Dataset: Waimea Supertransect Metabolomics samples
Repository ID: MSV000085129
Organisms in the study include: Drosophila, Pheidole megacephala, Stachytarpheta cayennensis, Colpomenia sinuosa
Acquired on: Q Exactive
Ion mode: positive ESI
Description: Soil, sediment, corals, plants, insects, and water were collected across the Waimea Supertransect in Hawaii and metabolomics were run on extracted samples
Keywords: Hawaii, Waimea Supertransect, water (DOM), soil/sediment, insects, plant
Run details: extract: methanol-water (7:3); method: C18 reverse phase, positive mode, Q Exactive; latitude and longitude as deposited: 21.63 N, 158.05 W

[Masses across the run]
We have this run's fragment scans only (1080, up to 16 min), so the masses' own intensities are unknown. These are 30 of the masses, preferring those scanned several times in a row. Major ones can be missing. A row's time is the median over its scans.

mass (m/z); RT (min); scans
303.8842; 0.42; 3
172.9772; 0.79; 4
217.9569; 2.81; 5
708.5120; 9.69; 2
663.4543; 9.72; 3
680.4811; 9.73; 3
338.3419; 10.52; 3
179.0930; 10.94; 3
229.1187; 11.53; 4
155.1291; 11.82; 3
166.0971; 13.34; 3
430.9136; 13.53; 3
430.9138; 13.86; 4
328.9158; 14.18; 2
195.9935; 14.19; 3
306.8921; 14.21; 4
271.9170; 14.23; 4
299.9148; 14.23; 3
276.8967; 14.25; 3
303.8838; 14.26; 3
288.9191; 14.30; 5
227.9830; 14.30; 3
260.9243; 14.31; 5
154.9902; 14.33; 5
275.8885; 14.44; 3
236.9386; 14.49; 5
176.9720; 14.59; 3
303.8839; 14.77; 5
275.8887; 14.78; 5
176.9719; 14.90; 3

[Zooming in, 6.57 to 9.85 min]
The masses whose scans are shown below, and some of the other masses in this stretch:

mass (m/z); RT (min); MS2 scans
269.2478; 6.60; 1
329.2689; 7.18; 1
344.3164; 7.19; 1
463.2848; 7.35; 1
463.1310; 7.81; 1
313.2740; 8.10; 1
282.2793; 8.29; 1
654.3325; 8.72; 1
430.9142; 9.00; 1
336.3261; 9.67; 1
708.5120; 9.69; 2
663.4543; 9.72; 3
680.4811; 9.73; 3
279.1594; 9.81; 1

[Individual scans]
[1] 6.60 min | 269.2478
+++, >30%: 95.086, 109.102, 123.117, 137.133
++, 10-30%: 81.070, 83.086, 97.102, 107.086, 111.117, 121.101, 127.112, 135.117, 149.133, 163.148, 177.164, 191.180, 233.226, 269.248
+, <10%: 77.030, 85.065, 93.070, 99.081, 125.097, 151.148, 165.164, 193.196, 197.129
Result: Ion C17H33O2+, likely [M+H]+ of C17H32O2; structure open. Estimated probability 0.83.
Fragment ions: 269.248 = C17H33O2+ (precursor); 233.226 = C17H29+ (loss of 2 H2O); 191.180 = C14H23+; 165.164 = C12H21+; 151.148 = C11H19+; 137.133 = C10H17+; 135.117 = C10H15+; 127.112 = C8H15O+; 123.117 = C9H15+; 121.101 = C9H13+; 111.117 = C8H15+; 109.102 = C8H13+; 107.086 = C8H11+; 99.081 = C6H11O+; 97.102 = C7H13+; 95.086 = C7H11+; 93.070 = C7H9+; 85.065 = C5H9O+; 83.086 = C6H11+; 81.070 = C6H9+

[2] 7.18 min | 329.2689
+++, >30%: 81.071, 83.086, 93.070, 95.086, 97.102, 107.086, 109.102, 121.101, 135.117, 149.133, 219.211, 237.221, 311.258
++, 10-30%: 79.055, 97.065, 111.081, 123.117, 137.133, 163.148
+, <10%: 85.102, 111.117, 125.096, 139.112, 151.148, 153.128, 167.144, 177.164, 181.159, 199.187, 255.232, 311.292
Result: Ion C19H37O4+, likely [M+H]+ of C19H36O4; structure open. Estimated probability 0.99. Class: Glycerolipids.
Fragment ions: 311.258 = C19H35O3+ (loss of H2O); 255.232 = C16H31O2+ (loss of C3H6O2); 237.221 = C16H29O+ (loss of C3H8O3); 219.211 = C16H27+; 181.159 = C12H21O+; 177.164 = C13H21+; 167.144 = C11H19O+; 163.148 = C12H19+; 153.128 = C10H17O+; 151.148 = C11H19+; 149.133 = C11H17+; 139.112 = C9H15O+; 137.133 = C10H17+; 135.117 = C10H15+; 125.096 = C8H13O+; 123.117 = C9H15+; 121.101 = C9H13+; 111.117 = C8H15+; 111.081 = C7H11O+; 109.102 = C8H13+; 107.086 = C8H11+; 97.102 = C7H13+; 97.065 = C6H9O+; 95.086 = C7H11+; 93.070 = C7H9+; 85.102 = C6H13+; 83.086 = C6H11+; 81.071 = C6H9+; 79.055 = C6H7+

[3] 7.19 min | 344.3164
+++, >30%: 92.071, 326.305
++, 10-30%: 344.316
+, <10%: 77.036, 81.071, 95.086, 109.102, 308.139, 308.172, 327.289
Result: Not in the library, but it fragments like Thr-C17:0 (CCCCCCCCCCCCCCCCC(=O)NC(C(=O)O)C(C)O) offset by -27.9949 = -CO. Formula C20H41NO3, [M+H]+. The scaffold is a hypothesis.
Fragment ions: 344.316 = C20H42NO3+ (precursor); 326.305 = C20H40NO2+ (loss of H2O); 109.102 = C8H13+; 95.086 = C7H11+; 92.071 = C3H10NO2+; 81.071 = C6H9+

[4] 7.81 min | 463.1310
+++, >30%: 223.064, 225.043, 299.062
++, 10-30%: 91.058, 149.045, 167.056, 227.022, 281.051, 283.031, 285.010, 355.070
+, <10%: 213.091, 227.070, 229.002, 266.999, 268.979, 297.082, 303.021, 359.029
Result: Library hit: CC1CN(c2ccc(OC(F)(F)F)cc2)CC(C)N1S(=O)(=O)c1cccc2c1CC(C(=O)O)C2; C23H25F3N2O5S; [M+H-2H2O]+.
Fragment ions: 355.070 = C19H10F3N2O2+; 303.021 = C15H6F3N2S+; 299.062 = C16H13NO3S+•; 281.051 = C16H11NO2S+•; 91.058 = C4H11S+

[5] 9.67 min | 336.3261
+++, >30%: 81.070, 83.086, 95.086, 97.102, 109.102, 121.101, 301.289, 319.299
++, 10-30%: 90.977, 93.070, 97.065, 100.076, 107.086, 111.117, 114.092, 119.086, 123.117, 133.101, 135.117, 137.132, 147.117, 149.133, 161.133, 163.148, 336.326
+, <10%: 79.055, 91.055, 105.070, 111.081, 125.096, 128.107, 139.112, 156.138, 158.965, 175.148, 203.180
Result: Ion C22H42NO+, likely [M+H]+ of C22H41NO; structure open. Estimated probability 0.95.
Fragment ions: 336.326 = C22H42NO+ (precursor); 301.289 = C22H37+ (loss of H2O + NH3); 175.148 = C13H19+; 163.148 = C12H19+; 161.133 = C12H17+; 156.138 = C9H18NO+; 149.133 = C11H17+; 147.117 = C11H15+; 139.112 = C9H15O+; 137.132 = C10H17+; 135.117 = C10H15+; 133.101 = C10H13+; 128.107 = C7H14NO+; 125.096 = C8H13O+; 123.117 = C9H15+; 121.101 = C9H13+; 119.086 = C9H11+; 114.092 = C6H12NO+; 111.117 = C8H15+; 111.081 = C7H11O+; 109.102 = C8H13+; 107.086 = C8H11+; 105.070 = C8H9+; 100.076 = C5H10NO+; 97.102 = C7H13+; 97.065 = C6H9O+; 95.086 = C7H11+; 93.070 = C7H9+; 91.055 = C7H7+; 83.086 = C6H11+; 81.070 = C6H9+; 79.055 = C6H7+

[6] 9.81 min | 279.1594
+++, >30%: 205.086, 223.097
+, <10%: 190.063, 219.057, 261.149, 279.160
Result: Ion C16H23O4+, likely [M+H]+ of C16H22O4; structure open. Estimated probability 0.93.
Fragment ions: 279.160 = C16H23O4+ (precursor); 223.097 = C12H15O4+ (loss of C4H8); 205.086 = C12H13O3+ (loss of C4H10O)
Candidates for C16H22O4 [M+H]+, with the chance of each: COc1cc(O)c(CC=C(C)C)c(O)c1C(=O)C(C)C: 0.14; CCC(C)C(=O)c1c(O)cc(O)c(CC=C(C)C)c1O: 0.07; COc1cc(O)c2c(c1C(=O)C(C)C)OC(C)(C)CC2: 0.06; CC(C)=CCc1c(O)cc(O)c(C(=O)CC(C)C)c1O: 0.05; COc1cc(O)c(C(=O)C(C)C)c(O)c1CC=C(C)C: 0.05; something else: 0.63

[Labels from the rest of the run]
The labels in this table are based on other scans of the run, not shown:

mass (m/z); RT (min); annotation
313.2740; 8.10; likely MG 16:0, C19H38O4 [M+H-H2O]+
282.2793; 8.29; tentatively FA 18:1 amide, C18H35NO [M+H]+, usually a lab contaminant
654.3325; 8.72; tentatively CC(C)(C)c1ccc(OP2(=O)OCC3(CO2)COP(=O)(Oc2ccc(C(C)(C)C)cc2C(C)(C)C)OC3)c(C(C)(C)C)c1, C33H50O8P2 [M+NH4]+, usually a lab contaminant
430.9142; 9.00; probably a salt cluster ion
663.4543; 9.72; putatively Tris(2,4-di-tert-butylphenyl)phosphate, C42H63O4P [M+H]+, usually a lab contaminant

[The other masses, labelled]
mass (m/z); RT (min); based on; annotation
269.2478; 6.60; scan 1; probably C17H32O2 [M+H]+
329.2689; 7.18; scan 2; probably C19H36O4 [M+H]+
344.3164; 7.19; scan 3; probably C20H41NO3 [M+H]+
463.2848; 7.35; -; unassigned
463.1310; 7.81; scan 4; putatively CC1CN(c2ccc(OC(F)(F)F)cc2)CC(C)N1S(=O)(=O)c1cccc2c1CC(C(=O)O)C2, C23H25F3N2O5S [M+H-2H2O]+
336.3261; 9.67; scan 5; probably C22H41NO [M+H]+
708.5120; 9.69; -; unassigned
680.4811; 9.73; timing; probably [M+NH4]+ of the molecule that gives 663.4543 (putatively Tris(2,4-di-tert-butylphenyl)phosphate), usually a lab contaminant
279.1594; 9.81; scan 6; probably C16H22O4 [M+H]+

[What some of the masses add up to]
- At 9.72 min, 2 masses probably come from one molecule, putatively Tris(2,4-di-tert-butylphenyl)phosphate (C42H63O4P), usually a lab contaminant: 663.4543 [M+H]+ and 680.4811 [M+NH4]+.